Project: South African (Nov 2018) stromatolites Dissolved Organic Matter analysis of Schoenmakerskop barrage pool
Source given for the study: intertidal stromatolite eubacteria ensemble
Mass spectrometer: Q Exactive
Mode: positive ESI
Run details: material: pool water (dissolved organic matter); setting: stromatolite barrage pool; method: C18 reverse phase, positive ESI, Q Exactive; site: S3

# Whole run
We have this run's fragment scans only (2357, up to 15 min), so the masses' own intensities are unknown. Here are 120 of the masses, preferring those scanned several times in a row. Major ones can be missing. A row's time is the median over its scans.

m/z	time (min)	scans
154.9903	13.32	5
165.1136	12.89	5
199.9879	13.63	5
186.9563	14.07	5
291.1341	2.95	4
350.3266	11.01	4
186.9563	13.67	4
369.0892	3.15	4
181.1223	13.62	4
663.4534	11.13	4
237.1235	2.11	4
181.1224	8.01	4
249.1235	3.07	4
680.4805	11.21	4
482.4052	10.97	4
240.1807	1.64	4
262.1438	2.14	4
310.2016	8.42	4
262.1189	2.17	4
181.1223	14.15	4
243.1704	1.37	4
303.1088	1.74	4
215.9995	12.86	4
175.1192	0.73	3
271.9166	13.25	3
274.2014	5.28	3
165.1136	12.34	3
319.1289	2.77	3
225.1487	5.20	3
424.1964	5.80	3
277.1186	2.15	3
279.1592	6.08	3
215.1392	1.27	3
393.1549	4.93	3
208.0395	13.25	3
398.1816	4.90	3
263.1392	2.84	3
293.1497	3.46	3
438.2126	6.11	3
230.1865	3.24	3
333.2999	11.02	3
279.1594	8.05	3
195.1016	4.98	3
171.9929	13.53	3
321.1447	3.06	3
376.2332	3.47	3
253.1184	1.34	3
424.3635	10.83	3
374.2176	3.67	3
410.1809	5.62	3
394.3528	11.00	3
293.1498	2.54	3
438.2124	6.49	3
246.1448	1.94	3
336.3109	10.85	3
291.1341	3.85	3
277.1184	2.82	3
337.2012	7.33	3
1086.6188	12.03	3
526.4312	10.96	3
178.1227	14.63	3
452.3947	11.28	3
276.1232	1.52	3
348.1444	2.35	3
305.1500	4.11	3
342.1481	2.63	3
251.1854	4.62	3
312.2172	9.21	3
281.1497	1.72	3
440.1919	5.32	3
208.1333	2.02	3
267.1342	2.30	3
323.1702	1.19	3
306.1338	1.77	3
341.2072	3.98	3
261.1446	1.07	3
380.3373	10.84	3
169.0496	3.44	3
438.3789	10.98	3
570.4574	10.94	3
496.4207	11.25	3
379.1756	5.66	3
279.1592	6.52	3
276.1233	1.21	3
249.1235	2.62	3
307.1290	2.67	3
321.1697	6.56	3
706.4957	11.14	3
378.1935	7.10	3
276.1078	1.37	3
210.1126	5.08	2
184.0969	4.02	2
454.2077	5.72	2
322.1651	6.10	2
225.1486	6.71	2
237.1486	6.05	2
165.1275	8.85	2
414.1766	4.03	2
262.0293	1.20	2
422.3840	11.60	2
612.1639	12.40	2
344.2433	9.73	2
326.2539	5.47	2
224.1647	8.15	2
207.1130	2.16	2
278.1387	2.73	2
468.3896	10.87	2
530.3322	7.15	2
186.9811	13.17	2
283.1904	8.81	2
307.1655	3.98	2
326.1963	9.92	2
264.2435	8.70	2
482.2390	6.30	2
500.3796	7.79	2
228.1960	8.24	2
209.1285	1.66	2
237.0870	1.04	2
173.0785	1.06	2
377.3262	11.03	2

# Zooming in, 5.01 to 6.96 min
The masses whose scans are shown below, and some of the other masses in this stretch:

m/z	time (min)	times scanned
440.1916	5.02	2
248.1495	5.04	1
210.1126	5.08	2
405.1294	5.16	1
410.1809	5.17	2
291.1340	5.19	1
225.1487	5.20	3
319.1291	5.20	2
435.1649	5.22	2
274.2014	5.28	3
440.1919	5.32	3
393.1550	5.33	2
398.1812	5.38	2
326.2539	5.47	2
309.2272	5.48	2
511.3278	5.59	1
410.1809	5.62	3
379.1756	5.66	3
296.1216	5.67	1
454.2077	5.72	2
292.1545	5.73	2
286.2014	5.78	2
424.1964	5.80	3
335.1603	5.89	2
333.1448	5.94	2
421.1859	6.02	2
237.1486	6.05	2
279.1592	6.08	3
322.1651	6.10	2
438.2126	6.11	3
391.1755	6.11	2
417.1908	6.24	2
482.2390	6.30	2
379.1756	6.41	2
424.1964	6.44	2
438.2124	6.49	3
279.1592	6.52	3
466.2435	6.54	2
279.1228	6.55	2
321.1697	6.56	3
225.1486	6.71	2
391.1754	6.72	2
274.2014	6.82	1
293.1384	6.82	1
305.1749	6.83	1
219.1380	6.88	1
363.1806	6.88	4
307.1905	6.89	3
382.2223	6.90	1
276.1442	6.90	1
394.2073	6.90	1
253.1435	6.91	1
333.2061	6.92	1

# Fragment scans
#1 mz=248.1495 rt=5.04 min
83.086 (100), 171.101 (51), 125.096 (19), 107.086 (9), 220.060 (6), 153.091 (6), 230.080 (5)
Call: Likely formula C11H18O5 ([M+NH4]+, ion C11H22NO5+). Estimated probability 0.89.
Peak formulas, by exact mass:
83.086 C6H11+
107.086 C8H11+
125.096 C8H13O+
153.091 C9H13O2+
171.101 C9H15O3+ (C2H7NO2 lost)

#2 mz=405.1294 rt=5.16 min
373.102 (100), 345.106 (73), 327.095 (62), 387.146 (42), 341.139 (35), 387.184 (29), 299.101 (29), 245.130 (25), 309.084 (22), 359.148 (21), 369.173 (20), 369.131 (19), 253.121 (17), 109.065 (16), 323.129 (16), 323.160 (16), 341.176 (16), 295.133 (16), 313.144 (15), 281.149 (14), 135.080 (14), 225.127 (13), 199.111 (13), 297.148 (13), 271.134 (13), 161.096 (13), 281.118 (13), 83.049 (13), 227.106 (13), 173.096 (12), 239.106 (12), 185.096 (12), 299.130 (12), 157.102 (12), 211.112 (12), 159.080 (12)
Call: Likely formula C19H20N2O8 ([M+H]+, ion C19H21N2O8+). A better scan would help confirm this. Estimated probability 0.80.
Peak formulas, by exact mass:
83.049 C5H7O+
109.065 C7H9O+
135.080 C9H11O+
157.102 C12H13+
159.080 C11H11O+
161.096 C11H13O+
173.096 C12H13O+
185.096 C13H13O+
199.111 C14H15O+
211.112 C15H15O+
225.127 C16H17O+
227.106 C15H15O2+
239.106 C16H15O2+
281.118 C18H17O3+
299.101 C13H17NO7+•
309.084 C14H15NO7+•
327.095 C14H17NO8+•
373.102 C18H17N2O7+ (CH4O lost)

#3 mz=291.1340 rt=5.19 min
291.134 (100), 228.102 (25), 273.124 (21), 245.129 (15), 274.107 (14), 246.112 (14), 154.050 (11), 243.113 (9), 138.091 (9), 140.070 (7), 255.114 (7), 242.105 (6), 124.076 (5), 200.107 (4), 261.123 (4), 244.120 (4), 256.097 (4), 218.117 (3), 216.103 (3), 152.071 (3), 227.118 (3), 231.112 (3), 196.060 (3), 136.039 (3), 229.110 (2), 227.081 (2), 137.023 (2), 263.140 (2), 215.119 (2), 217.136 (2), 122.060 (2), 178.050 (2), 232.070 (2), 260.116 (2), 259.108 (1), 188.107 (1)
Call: Likely formula C15H18N2O4 ([M+H]+, ion C15H19N2O4+). Estimated probability 0.81.
Peak formulas, by exact mass:
122.060 C7H8NO+
124.076 C7H10NO+
136.039 C7H6NO2+
137.023 C7H5O3+
138.091 C8H12NO+
140.070 C7H10NO2+
152.071 C8H10NO2+
154.050 C7H8NO3+
178.050 C9H8NO3+
188.107 C12H14NO+
196.060 C9H10NO4+ (C6H9N lost)
200.107 C13H14NO+ (C2H5NO3 lost)
218.117 C13H16NO2+ (C2H3NO2 lost)
227.081 C13H11N2O2+
227.118 C14H15N2O+ (CH2O2 + H2O lost)
228.102 C14H14NO2+ (CH5NO2 lost)
231.112 C13H15N2O2+ (C2H4O2 lost)
242.105 C14H14N2O2+•
243.113 C14H15N2O2+ (CH4O2 lost)
244.120 C14H16N2O2+•
246.112 C14H16NO3+ (CH3NO lost)
256.097 C15H14NO3+ (H2O + NH3 lost)
259.108 C14H15N2O3+ (CH4O lost)
261.123 C14H17N2O3+ (CH2O lost)
273.124 C15H17N2O3+ (H2O lost)
274.107 C15H16NO4+ (NH3 lost)
291.134 C15H19N2O4+ precursor

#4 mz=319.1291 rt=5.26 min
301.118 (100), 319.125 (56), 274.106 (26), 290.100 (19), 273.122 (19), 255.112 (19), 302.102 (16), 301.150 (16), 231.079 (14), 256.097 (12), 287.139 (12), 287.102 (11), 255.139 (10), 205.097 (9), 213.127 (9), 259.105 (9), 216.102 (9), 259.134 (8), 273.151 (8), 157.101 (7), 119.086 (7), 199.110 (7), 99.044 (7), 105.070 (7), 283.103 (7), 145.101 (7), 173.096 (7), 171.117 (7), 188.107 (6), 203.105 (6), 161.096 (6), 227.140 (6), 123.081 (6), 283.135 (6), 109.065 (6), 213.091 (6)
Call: Precursor loses NH3 to 302.102, H2O to 301.118, CH4O to 287.102, CH2O2 + H2O to 255.112. Candidate ion formulas, none certain: C16H19N2O5+ 0.94. The first would be C16H18N2O5 as [M+H]+. If C16H19N2O5+: assigned product ions: 302.102 C16H16NO5+, 301.118 C16H17N2O4+, 287.102 C15H15N2O4+, 256.097 C15H14NO3+, 255.112 C15H15N2O2+, 216.102 C13H14NO2+, 213.127 C15H17O+, 213.091 C14H13O2+, 205.097 C11H13N2O2+, 188.107 C12H14NO+, 173.096 C12H13O+, 171.117 C13H15+, 161.096 C11H13O+, 157.101 C12H13+, 145.101 C11H13+, 123.081 C8H11O+, 119.086 C9H11+, 109.065 C7H9O+, 105.070 C8H9+, 99.044 C5H7O2+.

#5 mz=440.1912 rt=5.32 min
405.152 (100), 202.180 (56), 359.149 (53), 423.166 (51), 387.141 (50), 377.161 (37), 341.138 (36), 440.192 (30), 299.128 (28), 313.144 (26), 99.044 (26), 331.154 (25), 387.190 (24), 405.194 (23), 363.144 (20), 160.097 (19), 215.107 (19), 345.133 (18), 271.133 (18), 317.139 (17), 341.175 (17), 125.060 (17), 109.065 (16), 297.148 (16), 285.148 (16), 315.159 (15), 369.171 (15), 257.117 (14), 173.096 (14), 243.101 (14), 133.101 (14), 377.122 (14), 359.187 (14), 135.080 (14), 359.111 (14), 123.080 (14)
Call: Ion formula C21H30NO9+; adduct and structure open. Estimated probability 0.99.
Peak formulas, by exact mass:
99.044 C5H7O2+
109.065 C7H9O+
123.080 C8H11O+
125.060 C7H9O2+
135.080 C9H11O+
160.097 C7H14NO3+
173.096 C12H13O+
202.180 C11H24NO2+
215.107 C14H15O2+
243.101 C15H15O3+
257.117 C16H17O3+
271.133 C17H19O3+
285.148 C18H21O3+
297.148 C19H21O3+
299.128 C18H19O4+
313.144 C19H21O4+
315.159 C19H23O4+
317.139 C18H21O5+
331.154 C19H23O5+
341.138 C20H21O5+
345.133 C19H21O6+
359.149 C20H23O6+
363.144 C19H23O7+ (C2H7NO2 lost)
377.122 C19H21O8+
387.190 C18H29NO8+•
440.192 C21H30NO9+ precursor

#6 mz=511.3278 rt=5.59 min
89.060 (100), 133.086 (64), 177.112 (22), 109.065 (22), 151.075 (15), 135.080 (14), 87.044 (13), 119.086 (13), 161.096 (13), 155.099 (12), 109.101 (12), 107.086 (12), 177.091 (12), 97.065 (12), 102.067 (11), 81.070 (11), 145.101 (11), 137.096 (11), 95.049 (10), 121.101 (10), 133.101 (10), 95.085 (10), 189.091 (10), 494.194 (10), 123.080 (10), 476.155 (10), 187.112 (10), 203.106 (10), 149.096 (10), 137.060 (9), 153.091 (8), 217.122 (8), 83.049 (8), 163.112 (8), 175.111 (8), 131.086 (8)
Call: Low-mass fragments fit 163.112 C11H15O+, 153.091 C9H13O2+, 151.075 C9H11O2+, 149.096 C10H13O+, 145.101 C11H13+, 137.096 C9H13O+, 137.060 C8H9O2+, 135.080 C9H11O+, 131.086 C10H11+, 123.080 C8H11O+, 119.086 C9H11+, 109.101 C8H13+, 109.065 C7H9O+, 107.086 C8H11+, 97.065 C6H9O+, 95.085 C7H11+, 95.049 C6H7O+, 89.060 C4H9O2+, 87.044 C4H7O2+, 83.049 C5H7O+, 81.070 C6H9+. Candidate ion formulas, none certain: C28H47O8+ 0.40.

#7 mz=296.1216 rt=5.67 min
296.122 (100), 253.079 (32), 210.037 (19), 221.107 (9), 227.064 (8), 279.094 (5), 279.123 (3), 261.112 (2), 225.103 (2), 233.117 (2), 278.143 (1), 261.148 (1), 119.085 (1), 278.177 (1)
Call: [M+H]+ of C17H17N3S, probably c1ccc2c(c1)N=C(N1CCNCC1)c1ccccc1S2. Estimated probability 0.79.
Possible structures for C17H17N3S [M+H]+ (probability):
c1ccc2c(c1)N=C(N1CCNCC1)c1ccccc1S2: 0.79
something else: 0.21
Peak formulas, by exact mass:
119.085 C9H11+
210.037 C13H8NS+ (C4H10N2 lost)
221.107 C15H13N2+ (C2H5NS lost)
227.064 C13H11N2S+ (C4H7N lost)
253.079 C15H13N2S+ (C2H5N lost)
279.094 C17H15N2S+ (NH3 lost)
296.122 C17H18N3S+ precursor

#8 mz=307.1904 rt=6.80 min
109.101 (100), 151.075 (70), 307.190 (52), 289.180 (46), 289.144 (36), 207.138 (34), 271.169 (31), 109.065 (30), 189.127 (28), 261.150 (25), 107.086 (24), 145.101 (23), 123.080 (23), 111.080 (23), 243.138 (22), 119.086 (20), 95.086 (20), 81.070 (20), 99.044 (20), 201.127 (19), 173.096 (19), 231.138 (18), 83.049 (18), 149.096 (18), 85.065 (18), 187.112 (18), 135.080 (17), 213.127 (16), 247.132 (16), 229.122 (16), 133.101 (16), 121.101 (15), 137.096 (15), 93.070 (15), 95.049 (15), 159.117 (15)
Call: Ion formula C18H27O4+; adduct and structure open. Estimated probability 0.99.
Peak formulas, by exact mass:
81.070 C6H9+
83.049 C5H7O+
85.065 C5H9O+
93.070 C7H9+
95.049 C6H7O+
95.086 C7H11+
99.044 C5H7O2+
107.086 C8H11+
109.065 C7H9O+
109.101 C8H13+
111.080 C7H11O+
119.086 C9H11+
123.080 C8H11O+
135.080 C9H11O+
137.096 C9H13O+
145.101 C11H13+
149.096 C10H13O+
151.075 C9H11O2+
159.117 C12H15+
173.096 C12H13O+
187.112 C13H15O+
189.127 C13H17O+
201.127 C14H17O+
207.138 C13H19O2+
213.127 C15H17O+
229.122 C15H17O2+
231.138 C15H19O2+ (C3H8O2 lost)
243.138 C16H19O2+
247.132 C15H19O3+ (C3H8O lost)
271.169 C18H23O2+ (2 H2O lost)
289.180 C18H25O3+ (H2O lost)
307.190 C18H27O4+ precursor

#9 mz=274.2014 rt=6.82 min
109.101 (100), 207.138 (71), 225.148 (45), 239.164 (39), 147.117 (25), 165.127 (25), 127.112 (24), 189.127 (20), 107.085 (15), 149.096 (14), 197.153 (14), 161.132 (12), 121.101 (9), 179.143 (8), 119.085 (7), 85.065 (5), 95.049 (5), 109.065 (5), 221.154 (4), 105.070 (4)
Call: Ion formula C14H28NO4+; adduct and structure open. Estimated probability 1.00.
Peak formulas, by exact mass:
85.065 C5H9O+
95.049 C6H7O+
105.070 C8H9+
107.085 C8H11+
109.065 C7H9O+
109.101 C8H13+
119.085 C9H11+
127.112 C8H15O+
147.117 C11H15+
149.096 C10H13O+
161.132 C12H17+
165.127 C11H17O+
179.143 C12H19O+
189.127 C13H17O+
197.153 C12H21O2+ (C2H7NO2 lost)
207.138 C13H19O2+
221.154 C14H21O2+ (2 H2O + NH3 lost)
225.148 C13H21O3+
239.164 C14H23O3+ (H2O + NH3 lost)

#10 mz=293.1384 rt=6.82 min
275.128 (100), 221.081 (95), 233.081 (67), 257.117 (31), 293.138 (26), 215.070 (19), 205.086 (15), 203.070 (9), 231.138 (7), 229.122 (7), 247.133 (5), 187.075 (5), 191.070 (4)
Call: Likely formula C16H20O5 ([M+H]+, ion C16H21O5+). Estimated probability 0.80.
Peak formulas, by exact mass:
187.075 C12H11O2+
191.070 C11H11O3+
203.070 C12H11O3+ (C4H10O2 lost)
205.086 C12H13O3+ (C4H8O2 lost)
215.070 C13H11O3+
221.081 C12H13O4+ (C4H8O lost)
229.122 C15H17O2+ (CH2O2 + H2O lost)
231.138 C15H19O2+ (CH2O3 lost)
233.081 C13H13O4+ (C3H8O lost)
247.133 C15H19O3+ (CH2O2 lost)
257.117 C16H17O3+ (2 H2O lost)
275.128 C16H19O4+ (H2O lost)
293.138 C16H21O5+ precursor

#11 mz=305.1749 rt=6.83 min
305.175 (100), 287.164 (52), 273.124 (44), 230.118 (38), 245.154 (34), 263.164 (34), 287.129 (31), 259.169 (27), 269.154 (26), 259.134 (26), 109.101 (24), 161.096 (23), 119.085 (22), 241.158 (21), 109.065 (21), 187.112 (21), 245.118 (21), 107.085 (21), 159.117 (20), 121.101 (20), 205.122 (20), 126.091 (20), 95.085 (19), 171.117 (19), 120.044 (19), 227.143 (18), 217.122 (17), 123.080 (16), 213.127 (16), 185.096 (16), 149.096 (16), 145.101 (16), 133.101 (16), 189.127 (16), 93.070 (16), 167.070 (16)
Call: Ion formula C18H25O4+; adduct and structure open. Estimated probability 0.99.
Possible structures for C18H24O4 [M+H]+ (probability):
C=C1CCC(C2CC(=O)OC2=O)C(=O)CCC2C1CC2(C)C: 0.20
CC1CCC2C3=C1C(=O)OC3(O)C1(C)CC(=O)CC1CC2C: 0.07
C=CCC1=C(C)C(O)(C=CC(C)=CC(=O)O)C(C)(C)CC1=O: 0.05
something else: 0.68
Peak formulas, by exact mass:
93.070 C7H9+
95.085 C7H11+
107.085 C8H11+
109.065 C7H9O+
109.101 C8H13+
119.085 C9H11+
123.080 C8H11O+
145.101 C11H13+
149.096 C10H13O+
159.117 C12H15+
161.096 C11H13O+
167.070 C9H11O3+
171.117 C13H15+
185.096 C13H13O+
187.112 C13H15O+
189.127 C13H17O+
205.122 C13H17O2+
213.127 C15H17O+ (C3H8O3 lost)
217.122 C14H17O2+ (C4H8O2 lost)
227.143 C16H19O+ (C2H6O3 lost)
241.158 C17H21O+ (CH2O2 + H2O lost)
245.118 C15H17O3+ (C3H8O lost)
245.154 C16H21O2+ (C2H4O2 lost)
259.169 C17H23O2+ (CH2O2 lost)
263.164 C16H23O3+ (C2H2O lost)
269.154 C18H21O2+ (2 H2O lost)
287.164 C18H23O3+ (H2O lost)
305.175 C18H25O4+ precursor

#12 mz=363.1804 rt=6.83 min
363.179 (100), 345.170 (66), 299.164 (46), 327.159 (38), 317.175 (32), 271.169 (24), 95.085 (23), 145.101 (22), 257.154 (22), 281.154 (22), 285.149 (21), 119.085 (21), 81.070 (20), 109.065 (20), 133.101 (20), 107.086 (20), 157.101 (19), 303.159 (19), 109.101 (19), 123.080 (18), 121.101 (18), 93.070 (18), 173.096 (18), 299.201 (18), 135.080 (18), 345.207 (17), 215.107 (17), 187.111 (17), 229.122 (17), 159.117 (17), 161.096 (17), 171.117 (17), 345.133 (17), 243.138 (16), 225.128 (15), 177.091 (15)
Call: Likely formula C20H26O6 ([M+H]+, ion C20H27O6+). Estimated probability 0.91.
Peak formulas, by exact mass:
81.070 C6H9+
93.070 C7H9+
95.085 C7H11+
107.086 C8H11+
109.065 C7H9O+
109.101 C8H13+
119.085 C9H11+
123.080 C8H11O+
135.080 C9H11O+
145.101 C11H13+
157.101 C12H13+
159.117 C12H15+
161.096 C11H13O+
171.117 C13H15+
173.096 C12H13O+
177.091 C11H13O2+
187.111 C13H15O+
215.107 C14H15O2+
225.128 C16H17O+
229.122 C15H17O2+
243.138 C16H19O2+
257.154 C17H21O2+
271.169 C18H23O2+ (C2H4O4 lost)
281.154 C19H21O2+
285.149 C18H21O3+ (C2H6O3 lost)
299.164 C19H23O3+ (CH2O2 + H2O lost)
303.159 C18H23O4+ (C2H4O2 lost)
317.175 C19H25O4+ (CH2O2 lost)
327.159 C20H23O4+ (2 H2O lost)
345.170 C20H25O5+ (H2O lost)
363.179 C20H27O6+ precursor

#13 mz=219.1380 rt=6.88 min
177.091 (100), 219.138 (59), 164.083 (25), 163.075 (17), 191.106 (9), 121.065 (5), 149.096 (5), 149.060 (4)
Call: Ion formula C14H19O2+; adduct and structure open. Estimated probability 0.99.
Peak formulas, by exact mass:
121.065 C8H9O+ (C6H10O lost)
149.060 C9H9O2+ (C5H10 lost)
149.096 C10H13O+ (C4H6O lost)
163.075 C10H11O2+ (C4H8 lost)
164.083 C10H12O2+•
177.091 C11H13O2+ (C3H6 lost)
191.106 C12H15O2+ (C2H4 lost)
219.138 C14H19O2+ precursor

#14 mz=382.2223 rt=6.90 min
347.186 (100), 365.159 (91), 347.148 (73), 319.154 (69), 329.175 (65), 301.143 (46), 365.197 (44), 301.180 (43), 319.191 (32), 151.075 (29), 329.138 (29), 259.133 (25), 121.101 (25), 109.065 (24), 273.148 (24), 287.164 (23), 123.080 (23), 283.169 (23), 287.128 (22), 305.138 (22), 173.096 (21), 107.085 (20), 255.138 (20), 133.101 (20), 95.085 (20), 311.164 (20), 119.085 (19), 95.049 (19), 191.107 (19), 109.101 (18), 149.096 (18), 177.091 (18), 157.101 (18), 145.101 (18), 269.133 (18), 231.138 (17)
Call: Likely formula C20H28O6 ([M+NH4]+, ion C20H32NO6+). Estimated probability 0.96.
Peak formulas, by exact mass:
95.049 C6H7O+
95.085 C7H11+
107.085 C8H11+
109.065 C7H9O+
109.101 C8H13+
119.085 C9H11+
123.080 C8H11O+
145.101 C11H13+
149.096 C10H13O+
151.075 C9H11O2+
157.101 C12H13+
173.096 C12H13O+
177.091 C11H13O2+
191.107 C12H15O2+
231.138 C15H19O2+
255.138 C17H19O2+
273.148 C17H21O3+
283.169 C19H23O2+
287.128 C17H19O4+
287.164 C18H23O3+
301.143 C18H21O4+
301.180 C19H25O3+
305.138 C17H21O5+
311.164 C20H23O3+
319.154 C18H23O5+
319.191 C19H27O4+ (CH5NO2 lost)
329.175 C20H25O4+ (2 H2O + NH3 lost)
347.186 C20H27O5+ (H2O + NH3 lost)

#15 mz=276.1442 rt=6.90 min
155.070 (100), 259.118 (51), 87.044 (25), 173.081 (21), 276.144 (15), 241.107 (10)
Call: Ion formula C12H22NO6+; adduct and structure open. Estimated probability 1.00.
Peak formulas, by exact mass:
87.044 C4H7O2+
155.070 C8H11O3+
173.081 C8H13O4+
241.107 C12H17O5+ (H2O + NH3 lost)
259.118 C12H19O6+ (NH3 lost)
276.144 C12H22NO6+ precursor

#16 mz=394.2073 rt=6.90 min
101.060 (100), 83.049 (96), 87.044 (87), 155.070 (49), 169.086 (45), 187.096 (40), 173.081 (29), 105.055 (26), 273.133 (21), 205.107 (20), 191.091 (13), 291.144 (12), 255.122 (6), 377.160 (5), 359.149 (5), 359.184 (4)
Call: Likely formula C17H28O9 ([M+NH4]+, ion C17H32NO9+). Estimated probability 1.00. Likely class: Carboxylic acids and derivatives.
Possible structures for C17H28O9 [M+NH4]+ (probability):
CCC(O)CC(=O)OC(C)CC(=O)OC(C)CC(=O)OC(C)CC(=O)O (in silico): 0.09
COC(=O)CC(C)OC(=O)CC(C)OC(=O)CC(C)OC(=O)CC(C)O (in silico): 0.03
something else: 0.88
Peak formulas, by exact mass:
83.049 C5H7O+
87.044 C4H7O2+
101.060 C5H9O2+
105.055 C4H9O3+
155.070 C8H11O3+
169.086 C9H13O3+
173.081 C8H13O4+
187.096 C9H15O4+
191.091 C8H15O5+
205.107 C9H17O5+
273.133 C13H21O6+
291.144 C13H23O7+

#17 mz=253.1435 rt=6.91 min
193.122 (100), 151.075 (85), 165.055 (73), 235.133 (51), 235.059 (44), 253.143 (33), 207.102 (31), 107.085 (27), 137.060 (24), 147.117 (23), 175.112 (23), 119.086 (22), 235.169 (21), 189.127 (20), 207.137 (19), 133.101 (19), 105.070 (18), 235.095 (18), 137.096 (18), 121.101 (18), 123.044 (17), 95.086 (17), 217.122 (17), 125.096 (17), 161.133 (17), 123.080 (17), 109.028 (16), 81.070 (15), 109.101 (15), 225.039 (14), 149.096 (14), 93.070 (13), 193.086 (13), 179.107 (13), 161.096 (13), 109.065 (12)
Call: Likely formula C14H20O4 ([M+H]+, ion C14H21O4+). Estimated probability 0.78.
Peak formulas, by exact mass:
81.070 C6H9+
93.070 C7H9+
95.086 C7H11+
105.070 C8H9+
107.085 C8H11+
109.028 C6H5O2+
109.065 C7H9O+
109.101 C8H13+
119.086 C9H11+
123.044 C7H7O2+
123.080 C8H11O+
125.096 C8H13O+
137.060 C8H9O2+
137.096 C9H13O+
147.117 C11H15+
149.096 C10H13O+
151.075 C9H11O2+
161.096 C11H13O+ (C3H8O3 lost)
161.133 C12H17+ (C2H4O4 lost)
165.055 C9H9O3+ (C5H12O lost)
175.112 C12H15O+ (C2H6O3 lost)
179.107 C11H15O2+ (C3H6O2 lost)
189.127 C13H17O+ (CH2O2 + H2O lost)
193.086 C11H13O3+ (C3H8O lost)
193.122 C12H17O2+ (C2H4O2 lost)
207.102 C12H15O3+ (C2H6O lost)
207.137 C13H19O2+ (CH2O2 lost)
217.122 C14H17O2+ (2 H2O lost)
235.133 C14H19O3+ (H2O lost)
253.143 C14H21O4+ precursor

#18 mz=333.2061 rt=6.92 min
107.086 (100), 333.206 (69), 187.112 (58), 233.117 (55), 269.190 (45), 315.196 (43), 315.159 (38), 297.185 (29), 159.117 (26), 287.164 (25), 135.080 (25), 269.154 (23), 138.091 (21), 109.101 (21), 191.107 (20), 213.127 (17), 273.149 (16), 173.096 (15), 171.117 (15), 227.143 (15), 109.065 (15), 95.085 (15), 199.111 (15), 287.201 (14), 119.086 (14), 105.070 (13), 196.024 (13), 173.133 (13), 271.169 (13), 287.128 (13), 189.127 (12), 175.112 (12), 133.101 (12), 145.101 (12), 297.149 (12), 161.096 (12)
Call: Ion formula C20H29O4+; adduct and structure open. Estimated probability 1.00.
Peak formulas, by exact mass:
95.085 C7H11+
105.070 C8H9+
107.086 C8H11+
109.065 C7H9O+
109.101 C8H13+
119.086 C9H11+
135.080 C9H11O+
145.101 C11H13+
159.117 C12H15+
161.096 C11H13O+
171.117 C13H15+
173.096 C12H13O+
173.133 C13H17+
175.112 C12H15O+
187.112 C13H15O+
189.127 C13H17O+
191.107 C12H15O2+
199.111 C14H15O+
213.127 C15H17O+
227.143 C16H19O+
233.117 C14H17O3+
269.154 C18H21O2+
269.190 C19H25O+ (CH2O2 + H2O lost)
271.169 C18H23O2+ (C2H6O2 lost)
273.149 C17H21O3+ (C3H8O lost)
287.164 C18H23O3+ (C2H6O lost)
287.201 C19H27O2+ (CH2O2 lost)
297.185 C20H25O2+ (2 H2O lost)
315.196 C20H27O3+ (H2O lost)
333.206 C20H29O4+ precursor

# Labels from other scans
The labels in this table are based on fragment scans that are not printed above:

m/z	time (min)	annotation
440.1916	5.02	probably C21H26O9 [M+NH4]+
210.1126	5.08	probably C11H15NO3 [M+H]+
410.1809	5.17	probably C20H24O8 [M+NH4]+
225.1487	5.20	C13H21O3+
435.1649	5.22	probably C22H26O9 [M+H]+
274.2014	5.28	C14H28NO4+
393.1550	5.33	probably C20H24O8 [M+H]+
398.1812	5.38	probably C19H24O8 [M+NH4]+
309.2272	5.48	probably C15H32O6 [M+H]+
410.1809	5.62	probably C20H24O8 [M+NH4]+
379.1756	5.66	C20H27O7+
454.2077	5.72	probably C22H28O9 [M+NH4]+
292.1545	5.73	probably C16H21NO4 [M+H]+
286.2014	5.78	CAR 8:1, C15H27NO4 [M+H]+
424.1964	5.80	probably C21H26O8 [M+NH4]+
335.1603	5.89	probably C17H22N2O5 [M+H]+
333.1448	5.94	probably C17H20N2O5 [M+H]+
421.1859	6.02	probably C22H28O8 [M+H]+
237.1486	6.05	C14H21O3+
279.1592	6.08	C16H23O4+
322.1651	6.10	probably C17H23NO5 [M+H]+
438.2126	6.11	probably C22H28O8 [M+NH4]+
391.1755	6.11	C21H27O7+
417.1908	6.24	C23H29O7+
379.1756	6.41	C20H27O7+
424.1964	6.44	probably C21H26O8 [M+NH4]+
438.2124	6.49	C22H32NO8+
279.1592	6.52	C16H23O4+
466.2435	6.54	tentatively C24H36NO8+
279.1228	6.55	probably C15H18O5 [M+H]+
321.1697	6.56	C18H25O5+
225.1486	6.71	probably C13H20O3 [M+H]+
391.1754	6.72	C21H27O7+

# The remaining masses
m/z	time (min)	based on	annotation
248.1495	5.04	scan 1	probably C11H18O5 [M+NH4]+
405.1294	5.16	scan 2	probably C19H20N2O8 [M+H]+
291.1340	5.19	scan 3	probably C15H18N2O4 [M+H]+
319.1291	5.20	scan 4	not assigned
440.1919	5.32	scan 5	C21H30NO9+
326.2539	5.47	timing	probably [M+NH4]+ of the molecule that gives 309.2272 (C15H32O6)
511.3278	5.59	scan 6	not assigned
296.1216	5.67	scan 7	likely c1ccc2c(c1)N=C(N1CCNCC1)c1ccccc1S2, C17H17N3S [M+H]+
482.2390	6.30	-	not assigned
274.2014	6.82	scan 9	C14H28NO4+
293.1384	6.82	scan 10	probably C16H20O5 [M+H]+
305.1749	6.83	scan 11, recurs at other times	C18H25O4+ (perhaps background, or a peak's tail)
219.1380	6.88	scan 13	C14H19O2+
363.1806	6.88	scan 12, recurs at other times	probably C20H26O6 [M+H]+ (perhaps background, or a peak's tail)
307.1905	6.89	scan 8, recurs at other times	C18H27O4+ (perhaps background, or a peak's tail)
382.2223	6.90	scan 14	probably C20H28O6 [M+NH4]+
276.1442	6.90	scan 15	C12H22NO6+
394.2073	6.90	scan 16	probably C17H28O9 [M+NH4]+
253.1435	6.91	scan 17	probably C14H20O4 [M+H]+
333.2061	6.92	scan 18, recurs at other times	C20H29O4+ (perhaps background, or a peak's tail)

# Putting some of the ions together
- At 5.48 min, 2 masses probably come from one molecule, C15H32O6: 309.2272 [M+H]+ and 326.2539 [M+NH4]+.